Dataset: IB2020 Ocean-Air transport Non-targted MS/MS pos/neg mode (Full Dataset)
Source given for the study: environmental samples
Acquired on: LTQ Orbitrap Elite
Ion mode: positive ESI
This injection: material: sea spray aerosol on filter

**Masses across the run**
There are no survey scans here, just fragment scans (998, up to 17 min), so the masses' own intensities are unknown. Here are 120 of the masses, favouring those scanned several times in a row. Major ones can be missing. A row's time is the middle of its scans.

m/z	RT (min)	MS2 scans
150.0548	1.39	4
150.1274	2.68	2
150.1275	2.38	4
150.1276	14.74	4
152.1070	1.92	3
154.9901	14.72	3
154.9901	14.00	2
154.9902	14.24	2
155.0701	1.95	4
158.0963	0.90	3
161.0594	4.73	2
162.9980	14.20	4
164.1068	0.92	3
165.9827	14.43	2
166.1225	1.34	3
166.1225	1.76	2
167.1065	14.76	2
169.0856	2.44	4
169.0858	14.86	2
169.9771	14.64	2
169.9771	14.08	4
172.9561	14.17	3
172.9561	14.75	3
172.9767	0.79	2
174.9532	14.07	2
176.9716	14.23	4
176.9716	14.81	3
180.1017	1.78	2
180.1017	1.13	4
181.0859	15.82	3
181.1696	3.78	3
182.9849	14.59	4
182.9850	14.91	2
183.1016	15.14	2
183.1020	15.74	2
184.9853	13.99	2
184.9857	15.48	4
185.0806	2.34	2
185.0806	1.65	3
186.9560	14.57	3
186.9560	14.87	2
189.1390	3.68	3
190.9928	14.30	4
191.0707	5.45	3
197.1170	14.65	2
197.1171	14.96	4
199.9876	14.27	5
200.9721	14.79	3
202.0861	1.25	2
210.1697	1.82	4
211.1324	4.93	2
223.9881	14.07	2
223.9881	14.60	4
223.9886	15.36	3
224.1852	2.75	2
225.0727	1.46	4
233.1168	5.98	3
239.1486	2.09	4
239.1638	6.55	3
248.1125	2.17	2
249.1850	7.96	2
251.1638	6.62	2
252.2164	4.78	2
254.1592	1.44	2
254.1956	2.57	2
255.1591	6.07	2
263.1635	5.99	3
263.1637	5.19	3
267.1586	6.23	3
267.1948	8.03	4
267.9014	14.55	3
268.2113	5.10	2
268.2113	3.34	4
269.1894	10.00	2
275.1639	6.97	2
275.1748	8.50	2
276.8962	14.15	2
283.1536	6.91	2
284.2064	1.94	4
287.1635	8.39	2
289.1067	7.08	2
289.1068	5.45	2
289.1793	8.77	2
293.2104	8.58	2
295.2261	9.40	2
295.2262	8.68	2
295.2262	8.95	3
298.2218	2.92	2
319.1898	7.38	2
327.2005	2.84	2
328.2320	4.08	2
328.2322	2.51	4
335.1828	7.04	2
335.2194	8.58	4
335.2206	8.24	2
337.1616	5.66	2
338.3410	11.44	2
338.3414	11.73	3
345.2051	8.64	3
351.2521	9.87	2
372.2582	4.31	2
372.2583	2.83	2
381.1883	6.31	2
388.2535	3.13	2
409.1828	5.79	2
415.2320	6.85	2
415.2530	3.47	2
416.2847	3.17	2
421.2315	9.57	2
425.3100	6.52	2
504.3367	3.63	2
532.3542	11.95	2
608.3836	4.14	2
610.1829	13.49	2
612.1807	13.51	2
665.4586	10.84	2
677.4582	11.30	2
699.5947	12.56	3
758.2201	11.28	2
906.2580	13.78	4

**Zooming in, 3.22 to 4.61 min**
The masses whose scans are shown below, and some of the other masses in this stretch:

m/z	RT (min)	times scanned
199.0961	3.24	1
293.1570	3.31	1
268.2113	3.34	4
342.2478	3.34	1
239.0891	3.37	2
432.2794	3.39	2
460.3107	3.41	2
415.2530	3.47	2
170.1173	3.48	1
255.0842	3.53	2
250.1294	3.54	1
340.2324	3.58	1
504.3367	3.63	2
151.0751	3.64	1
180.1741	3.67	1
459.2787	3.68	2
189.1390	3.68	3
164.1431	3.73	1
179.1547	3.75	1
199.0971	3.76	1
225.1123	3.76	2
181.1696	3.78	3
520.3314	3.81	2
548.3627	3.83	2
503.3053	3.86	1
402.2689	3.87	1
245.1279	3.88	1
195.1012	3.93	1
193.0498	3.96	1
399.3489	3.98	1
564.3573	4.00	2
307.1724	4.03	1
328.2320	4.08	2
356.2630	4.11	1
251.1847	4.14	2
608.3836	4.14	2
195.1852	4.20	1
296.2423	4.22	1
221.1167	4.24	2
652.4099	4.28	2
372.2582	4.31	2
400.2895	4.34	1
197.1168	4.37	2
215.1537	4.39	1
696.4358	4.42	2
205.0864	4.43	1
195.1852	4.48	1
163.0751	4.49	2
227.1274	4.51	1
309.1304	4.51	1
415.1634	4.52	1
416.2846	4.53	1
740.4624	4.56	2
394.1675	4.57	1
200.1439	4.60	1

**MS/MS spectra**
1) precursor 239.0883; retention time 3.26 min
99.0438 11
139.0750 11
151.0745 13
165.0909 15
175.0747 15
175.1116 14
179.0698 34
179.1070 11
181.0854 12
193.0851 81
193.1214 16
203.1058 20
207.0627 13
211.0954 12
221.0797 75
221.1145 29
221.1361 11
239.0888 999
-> Mass differences fit CH4O to 207.0627. Ion formula C10H16NaO5+; adduct and structure open. Another ion of the same compound would help confirm this.

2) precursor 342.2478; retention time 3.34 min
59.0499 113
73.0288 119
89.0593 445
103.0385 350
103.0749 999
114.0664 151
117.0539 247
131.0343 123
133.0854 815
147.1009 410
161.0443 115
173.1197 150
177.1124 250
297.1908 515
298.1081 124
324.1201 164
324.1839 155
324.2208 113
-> Mass differences fit C2H7N to 297.1908. Ion C15H36NO7+, likely [M+NH4]+ of C15H32O7; structure open. A better scan would help confirm this.

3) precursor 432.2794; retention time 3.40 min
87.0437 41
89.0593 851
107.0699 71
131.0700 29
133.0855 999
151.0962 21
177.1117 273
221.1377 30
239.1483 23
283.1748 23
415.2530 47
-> Fragments: 177.1117 C8H17O4+, 133.0855 C6H13O3+, 107.0699 C4H11O3+, 89.0593 C4H9O2+. Likely Nonaethylene glycol, OCCOCCOCCOCCOCCOCCOCCOCCOCCO (C18H38O10, [M+NH4]+). Class: Organooxygen compounds.
Structure candidates for C18H38O10 [M+NH4]+, most likely first: 88% Nonaethylene glycol, OCCOCCOCCOCCOCCOCCOCCOCCOCCO; 12% other

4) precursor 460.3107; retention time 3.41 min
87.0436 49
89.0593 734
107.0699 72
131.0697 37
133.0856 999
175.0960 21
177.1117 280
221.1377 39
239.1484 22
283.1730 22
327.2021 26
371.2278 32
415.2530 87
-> [M+NH4]+ of C20H42O10; best candidate, uncertain: PEG-10EO, CCOCCOCCOCCOCCOCCOCCOCCOCCOCCO. Class: Organooxygen compounds.
Structure candidates for C20H42O10 [M+NH4]+, most likely first: 54% PEG-10EO, CCOCCOCCOCCOCCOCCOCCOCCOCCOCCO; 46% other

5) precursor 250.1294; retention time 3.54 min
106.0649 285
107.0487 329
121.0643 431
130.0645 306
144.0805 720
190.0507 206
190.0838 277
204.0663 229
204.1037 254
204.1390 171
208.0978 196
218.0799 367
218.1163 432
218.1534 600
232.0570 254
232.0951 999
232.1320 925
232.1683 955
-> Fragments with one fitting formula: 144.0805 C10H10N+, 130.0645 C9H8N+, 106.0649 C7H8N+. Possible markers: 130.0645 (indole methylene).

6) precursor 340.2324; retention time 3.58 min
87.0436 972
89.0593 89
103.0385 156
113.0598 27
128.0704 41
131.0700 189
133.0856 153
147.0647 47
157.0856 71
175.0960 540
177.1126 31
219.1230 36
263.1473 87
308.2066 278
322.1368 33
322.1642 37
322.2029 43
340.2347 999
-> Mass differences fit CH4O to 308.2066. Fragments with one fitting formula: 133.0856 C6H13O3+, 131.0700 C6H11O3+, 103.0385 C4H7O3+, 89.0593 C4H9O2+, 87.0436 C4H7O2+. Possible markers: 133.0856 (polyethylene glycol unit). Candidate ion formulas, none certain: C15H34NO7+, score 0.59.

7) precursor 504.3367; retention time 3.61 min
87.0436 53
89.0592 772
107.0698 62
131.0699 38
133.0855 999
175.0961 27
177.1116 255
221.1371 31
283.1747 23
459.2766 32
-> [M+NH4]+ of C22H46O11; best candidate, uncertain: CCOCCOCCOCCOCCOCCOCCOCCOCCOCCOCCO. Class: Organooxygen compounds.
Structure candidates for C22H46O11 [M+NH4]+, most likely first: 64% CCOCCOCCOCCOCCOCCOCCOCCOCCOCCOCCO; 3% OCCOCCOCCOCCOCCCCOCCOCCOCCOCCOCCO; 33% other

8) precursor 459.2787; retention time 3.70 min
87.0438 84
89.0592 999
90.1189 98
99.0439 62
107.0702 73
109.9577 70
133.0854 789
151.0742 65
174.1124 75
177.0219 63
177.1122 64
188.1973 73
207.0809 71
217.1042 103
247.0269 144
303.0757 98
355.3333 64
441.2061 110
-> Likely decaethylene glycol, OCCOCCOCCOCCOCCOCCOCCOCCOCCOCCO (C20H42O11, [M+H]+). A better scan would help confirm this.
Structure candidates for C20H42O11 [M+H]+, most likely first: 75% decaethylene glycol, OCCOCCOCCOCCOCCOCCOCCOCCOCCOCCO; 25% other

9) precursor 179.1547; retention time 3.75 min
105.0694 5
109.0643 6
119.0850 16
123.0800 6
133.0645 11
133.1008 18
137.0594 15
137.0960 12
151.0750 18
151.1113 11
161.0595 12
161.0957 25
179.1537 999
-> Fragments with one fitting formula: 133.1008 C10H13+, 119.0850 C9H11+, 105.0694 C8H9+.

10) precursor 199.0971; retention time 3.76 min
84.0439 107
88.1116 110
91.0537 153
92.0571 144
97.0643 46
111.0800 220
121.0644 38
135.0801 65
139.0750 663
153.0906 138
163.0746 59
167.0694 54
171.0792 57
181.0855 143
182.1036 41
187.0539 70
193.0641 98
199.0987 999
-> Mass differences fit H2O to 181.0855, CH2O2 to 153.0906, C2H4O2 to 139.0750. Fragments with one fitting formula: 153.0906 C9H13O2+, 139.0750 C8H11O2+, 135.0801 C9H11O+, 111.0800 C7H11O+, 91.0537 C7H7+. Possible markers: 91.0537 (benzyl or tropylium).

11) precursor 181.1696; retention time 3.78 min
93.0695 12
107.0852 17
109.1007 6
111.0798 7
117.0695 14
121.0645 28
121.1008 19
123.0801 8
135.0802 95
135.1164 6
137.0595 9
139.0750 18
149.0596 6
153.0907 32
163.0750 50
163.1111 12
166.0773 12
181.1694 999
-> Fragments with one fitting formula: 135.1164 C10H15+, 121.1008 C9H13+, 109.1007 C8H13+, 107.0852 C8H11+, 93.0695 C7H9+.

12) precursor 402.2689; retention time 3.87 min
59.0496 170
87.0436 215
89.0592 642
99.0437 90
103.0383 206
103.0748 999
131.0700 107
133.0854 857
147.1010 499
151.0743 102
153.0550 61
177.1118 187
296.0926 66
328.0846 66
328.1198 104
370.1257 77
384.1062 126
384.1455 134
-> Assigned product ions: 133.0854 C6H13O3+, 103.0748 C5H11O2+, 89.0592 C4H9O2+. Tentatively COCCOCCOCCOCCOCCOCCOCCOCCO or a related isomer (C17H36O9, [M+NH4]+). Class: Organooxygen compounds.
Structure candidates for C17H36O9 [M+NH4]+, most likely first: 42% COCCOCCOCCOCCOCCOCCOCCOCCO; 58% other

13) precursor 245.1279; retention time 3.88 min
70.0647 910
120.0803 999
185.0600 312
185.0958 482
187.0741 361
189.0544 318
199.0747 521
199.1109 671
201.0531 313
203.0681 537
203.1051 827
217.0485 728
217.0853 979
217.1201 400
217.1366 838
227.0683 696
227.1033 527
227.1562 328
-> Fragments with one fitting formula: 120.0803 C8H10N+, 70.0647 C4H8N+. Possible markers: 120.0803 (phenylalanine immonium), 70.0647 (proline immonium).

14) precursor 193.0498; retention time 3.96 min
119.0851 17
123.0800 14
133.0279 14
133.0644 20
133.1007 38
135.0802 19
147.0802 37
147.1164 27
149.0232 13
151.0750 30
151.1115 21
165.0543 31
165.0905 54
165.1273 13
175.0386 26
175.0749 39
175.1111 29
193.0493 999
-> Mass differences fit H2O to 175.0386, CO to 165.0543, C2H4O2 to 133.0279. Peaks explained: 175.0386 C10H7O3+, 165.0543 C9H9O3+, 149.0232 C8H5O3+, 133.0279 C8H5O2+. Ion C10H9O4+, likely [M+H]+ of C10H8O4; structure open.

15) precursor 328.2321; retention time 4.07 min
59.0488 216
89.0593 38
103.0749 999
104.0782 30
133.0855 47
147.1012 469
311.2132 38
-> Tentatively COCCOCCOCCOCCOCCOCCOC or a related isomer (C14H30O7, [M+NH4]+). Class: Organooxygen compounds.
Structure candidates for C14H30O7 [M+NH4]+, most likely first: 32% COCCOCCOCCOCCOCCOCCOC; 6% COCCOCCOCCOCCCOCCOCCO; 5% OCCOCCOCCCOCCCOCCOCCO; 57% other

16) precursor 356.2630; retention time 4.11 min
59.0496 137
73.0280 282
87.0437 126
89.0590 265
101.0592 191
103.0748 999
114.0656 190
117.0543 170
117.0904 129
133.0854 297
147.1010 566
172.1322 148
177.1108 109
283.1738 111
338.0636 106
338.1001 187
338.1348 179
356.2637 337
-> Ion C16H38NO7+, likely [M+NH4]+ of C16H34O7; structure open. Class: Organooxygen compounds. A better scan would help confirm this.

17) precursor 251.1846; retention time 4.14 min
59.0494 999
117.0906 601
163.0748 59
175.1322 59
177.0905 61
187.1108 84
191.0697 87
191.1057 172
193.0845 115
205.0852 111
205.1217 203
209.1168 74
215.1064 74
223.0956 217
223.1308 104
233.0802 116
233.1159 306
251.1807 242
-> Assigned product ions: 175.1322 C9H19O3+, 117.0906 C6H13O2+, 59.0494 C3H7O+. Tentatively Tetrapropylene glycol, CC(O)COC(C)COC(C)COC(C)CO or a related isomer (C12H26O5, [M+H]+). Class: Organooxygen compounds.
Structure candidates for C12H26O5 [M+H]+, most likely first: 26% Tetrapropylene glycol, CC(O)COC(C)COC(C)COC(C)CO; 11% CC(O)COCC(C)OC(C)COCC(C)O; 63% other

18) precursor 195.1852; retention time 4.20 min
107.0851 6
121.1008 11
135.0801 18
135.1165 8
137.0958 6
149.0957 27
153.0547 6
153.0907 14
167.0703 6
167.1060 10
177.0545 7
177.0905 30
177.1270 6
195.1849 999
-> Fragments with one fitting formula: 135.1165 C10H15+, 121.1008 C9H13+, 107.0851 C8H11+.

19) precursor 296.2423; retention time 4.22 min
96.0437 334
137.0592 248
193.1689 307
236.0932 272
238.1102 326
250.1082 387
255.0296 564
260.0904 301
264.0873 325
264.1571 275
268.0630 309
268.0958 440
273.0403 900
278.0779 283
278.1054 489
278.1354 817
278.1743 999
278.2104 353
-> Fragments with one fitting formula: 96.0437 C5H6NO+.

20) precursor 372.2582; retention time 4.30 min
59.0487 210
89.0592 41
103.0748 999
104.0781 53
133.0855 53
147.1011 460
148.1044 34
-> Likely COCCOCCOCCOCCOCCOCCOCCOC (C16H34O8, [M+NH4]+). Class: Organooxygen compounds.
Structure candidates for C16H34O8 [M+NH4]+, most likely first: 79% COCCOCCOCCOCCOCCOCCOCCOC; 21% other

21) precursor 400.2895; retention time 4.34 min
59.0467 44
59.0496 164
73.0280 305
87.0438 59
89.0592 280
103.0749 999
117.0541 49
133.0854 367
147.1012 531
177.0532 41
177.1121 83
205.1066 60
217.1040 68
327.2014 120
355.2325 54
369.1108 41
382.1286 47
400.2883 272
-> Fragments with one fitting formula: 147.1012 C7H15O3+, 133.0854 C6H13O3+, 103.0749 C5H11O2+, 89.0592 C4H9O2+, 73.0280 C3H5O2+. Possible markers: 133.0854 (polyethylene glycol unit), 89.0592 (polyethylene glycol unit).

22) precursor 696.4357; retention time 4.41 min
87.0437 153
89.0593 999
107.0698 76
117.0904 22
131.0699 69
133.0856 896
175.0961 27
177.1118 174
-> Fragment formulas: 177.1118 C8H17O4+, 133.0856 C6H13O3+, 89.0593 C4H9O2+. Likely HO-PEG15-OH, OCCOCCOCCOCCOCCOCCOCCOCCOCCOCCOCCOCCOCCOCCOCCO (C30H62O16, [M+NH4]+). Class: Organooxygen compounds.
Structure candidates for C30H62O16 [M+NH4]+, most likely first: 89% HO-PEG15-OH, OCCOCCOCCOCCOCCOCCOCCOCCOCCOCCOCCOCCOCCOCCOCCO; 11% other

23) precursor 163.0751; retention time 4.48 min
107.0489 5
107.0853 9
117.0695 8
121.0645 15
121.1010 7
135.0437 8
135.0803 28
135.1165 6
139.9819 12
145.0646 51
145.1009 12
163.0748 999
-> Ion formula C10H11O2+; adduct and structure open.

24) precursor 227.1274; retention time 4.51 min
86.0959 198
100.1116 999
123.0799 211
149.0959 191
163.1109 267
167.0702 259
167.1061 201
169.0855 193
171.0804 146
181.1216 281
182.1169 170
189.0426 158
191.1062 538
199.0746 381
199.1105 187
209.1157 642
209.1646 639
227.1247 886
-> Mass differences fit H2O to 209.1157, 2 H2O to 191.1062, CH2O2 to 181.1216, CH2O2 + H2O to 163.1109. Fragments with one fitting formula: 167.1061 C10H15O2+, 167.0702 C9H11O3+, 163.1109 C11H15O+, 123.0799 C8H11O+, 86.0959 C5H12N+. Possible markers: 86.0959 (leucine or isoleucine immonium).

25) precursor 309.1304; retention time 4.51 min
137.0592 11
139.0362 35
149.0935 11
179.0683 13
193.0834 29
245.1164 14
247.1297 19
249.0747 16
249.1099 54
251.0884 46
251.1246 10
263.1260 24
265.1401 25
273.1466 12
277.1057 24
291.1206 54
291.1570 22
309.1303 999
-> Mass differences fit H2O to 291.1206, CO2 to 265.1401, C2H4O2 to 249.1099. Ion C14H22NaO6+, likely [M+Na]+ of C14H22O6; structure open. A better scan would help confirm this.

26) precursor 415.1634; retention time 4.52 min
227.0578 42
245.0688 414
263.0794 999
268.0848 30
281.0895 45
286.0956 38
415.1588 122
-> Likely metal adduct ion.

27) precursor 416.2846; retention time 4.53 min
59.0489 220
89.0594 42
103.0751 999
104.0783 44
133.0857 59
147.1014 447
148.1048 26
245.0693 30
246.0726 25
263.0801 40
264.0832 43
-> Assigned ions: 147.1014 C7H15O3+, 103.0751 C5H11O2+, 59.0489 C3H7O+. Likely COCCOCCOCCOCCOCCOCCOCCOCCOC (C18H38O9, [M+NH4]+). Class: Organooxygen compounds.
Structure candidates for C18H38O9 [M+NH4]+, most likely first: 78% COCCOCCOCCOCCOCCOCCOCCOCCOC; 22% other

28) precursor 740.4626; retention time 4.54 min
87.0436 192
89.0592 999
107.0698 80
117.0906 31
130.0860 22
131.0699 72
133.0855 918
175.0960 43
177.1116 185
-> Peaks explained: 177.1116 C8H17O4+, 133.0855 C6H13O3+, 89.0592 C4H9O2+, 87.0436 C4H7O2+. Likely HO-PEG16-OH, OCCOCCOCCOCCOCCOCCOCCOCCOCCOCCOCCOCCOCCOCCOCCOCCO (C32H66O17, [M+NH4]+). Class: Organooxygen compounds.
Structure candidates for C32H66O17 [M+NH4]+, most likely first: 84% HO-PEG16-OH, OCCOCCOCCOCCOCCOCCOCCOCCOCCOCCOCCOCCOCCOCCOCCOCCO; 16% other

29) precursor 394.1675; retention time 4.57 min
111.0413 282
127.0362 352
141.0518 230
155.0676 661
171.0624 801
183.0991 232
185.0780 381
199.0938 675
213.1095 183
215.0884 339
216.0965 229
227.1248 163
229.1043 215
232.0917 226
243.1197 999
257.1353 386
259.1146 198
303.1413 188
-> Candidate ion formulas, none certain: C14H29NNaO10+, score 0.10.

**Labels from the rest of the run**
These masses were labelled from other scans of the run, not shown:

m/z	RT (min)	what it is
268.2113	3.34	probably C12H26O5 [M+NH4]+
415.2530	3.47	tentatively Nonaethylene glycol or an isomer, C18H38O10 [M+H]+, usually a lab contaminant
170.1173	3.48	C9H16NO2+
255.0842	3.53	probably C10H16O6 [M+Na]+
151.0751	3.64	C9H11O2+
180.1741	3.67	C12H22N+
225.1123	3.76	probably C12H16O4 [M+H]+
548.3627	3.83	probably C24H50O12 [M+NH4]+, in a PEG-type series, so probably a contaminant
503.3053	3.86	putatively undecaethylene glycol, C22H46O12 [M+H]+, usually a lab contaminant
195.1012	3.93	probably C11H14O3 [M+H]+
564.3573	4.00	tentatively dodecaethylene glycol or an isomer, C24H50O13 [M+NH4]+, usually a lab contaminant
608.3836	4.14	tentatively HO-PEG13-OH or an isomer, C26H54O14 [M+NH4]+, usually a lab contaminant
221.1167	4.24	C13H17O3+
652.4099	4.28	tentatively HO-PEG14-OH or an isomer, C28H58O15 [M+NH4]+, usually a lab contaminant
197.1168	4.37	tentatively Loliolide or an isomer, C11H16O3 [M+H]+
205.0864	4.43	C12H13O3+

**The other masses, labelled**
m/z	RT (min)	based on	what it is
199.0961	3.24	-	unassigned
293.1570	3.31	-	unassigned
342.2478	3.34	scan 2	probably C15H32O7 [M+NH4]+
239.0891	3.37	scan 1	probably C10H16NaO5+
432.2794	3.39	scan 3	likely Nonaethylene glycol, C18H38O10 [M+NH4]+, usually a lab contaminant
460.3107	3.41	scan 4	tentatively PEG-10EO, C20H42O10 [M+NH4]+, usually a lab contaminant
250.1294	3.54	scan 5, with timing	probably [M+NH4]+ of the molecule that gives 255.0842 (C10H16O6)
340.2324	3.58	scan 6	unassigned
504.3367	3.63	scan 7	tentatively CCOCCOCCOCCOCCOCCOCCOCCOCCOCCOCCO, C22H46O11 [M+NH4]+, usually a lab contaminant
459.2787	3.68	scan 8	likely decaethylene glycol, C20H42O11 [M+H]+, usually a lab contaminant
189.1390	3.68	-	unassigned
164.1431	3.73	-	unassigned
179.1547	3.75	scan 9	unassigned
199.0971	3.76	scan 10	unassigned
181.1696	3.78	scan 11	unassigned
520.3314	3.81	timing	probably [M+NH4]+ of the molecule that gives 503.3053 (putatively undecaethylene glycol), usually a lab contaminant
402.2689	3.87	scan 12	tentatively COCCOCCOCCOCCOCCOCCOCCOCCO or an isomer, C17H36O9 [M+NH4]+, usually a lab contaminant
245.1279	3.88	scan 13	unassigned
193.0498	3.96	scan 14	probably C10H8O4 [M+H]+
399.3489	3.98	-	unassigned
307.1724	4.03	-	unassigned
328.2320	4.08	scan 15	tentatively COCCOCCOCCOCCOCCOCCOC or an isomer, C14H30O7 [M+NH4]+, usually a lab contaminant
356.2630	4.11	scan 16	probably C16H34O7 [M+NH4]+
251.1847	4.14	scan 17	tentatively Tetrapropylene glycol or an isomer, C12H26O5 [M+H]+, usually a lab contaminant
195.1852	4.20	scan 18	unassigned
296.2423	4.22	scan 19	unassigned
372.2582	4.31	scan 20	likely COCCOCCOCCOCCOCCOCCOCCOC, C16H34O8 [M+NH4]+, usually a lab contaminant
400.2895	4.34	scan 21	unassigned
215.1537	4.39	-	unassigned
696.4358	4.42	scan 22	likely HO-PEG15-OH, C30H62O16 [M+NH4]+, usually a lab contaminant
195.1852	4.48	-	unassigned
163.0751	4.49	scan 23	C10H11O2+
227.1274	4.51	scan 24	unassigned
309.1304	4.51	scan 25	probably C14H22O6 [M+Na]+
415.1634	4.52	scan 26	probably a metal adduct ion
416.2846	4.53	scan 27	likely COCCOCCOCCOCCOCCOCCOCCOCCOC, C18H38O9 [M+NH4]+, usually a lab contaminant
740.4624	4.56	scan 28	likely HO-PEG16-OH, C32H66O17 [M+NH4]+, usually a lab contaminant
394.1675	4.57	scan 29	unassigned
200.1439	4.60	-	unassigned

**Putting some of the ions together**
- At 3.53 min, 2 masses probably come from one molecule, C10H16O6: 255.0842 [M+Na]+ and 250.1294 [M+NH4]+.
- At 3.86 min, 2 masses probably come from one molecule, putatively undecaethylene glycol (C22H46O12), usually a lab contaminant: 503.3053 [M+H]+ and 520.3314 [M+NH4]+.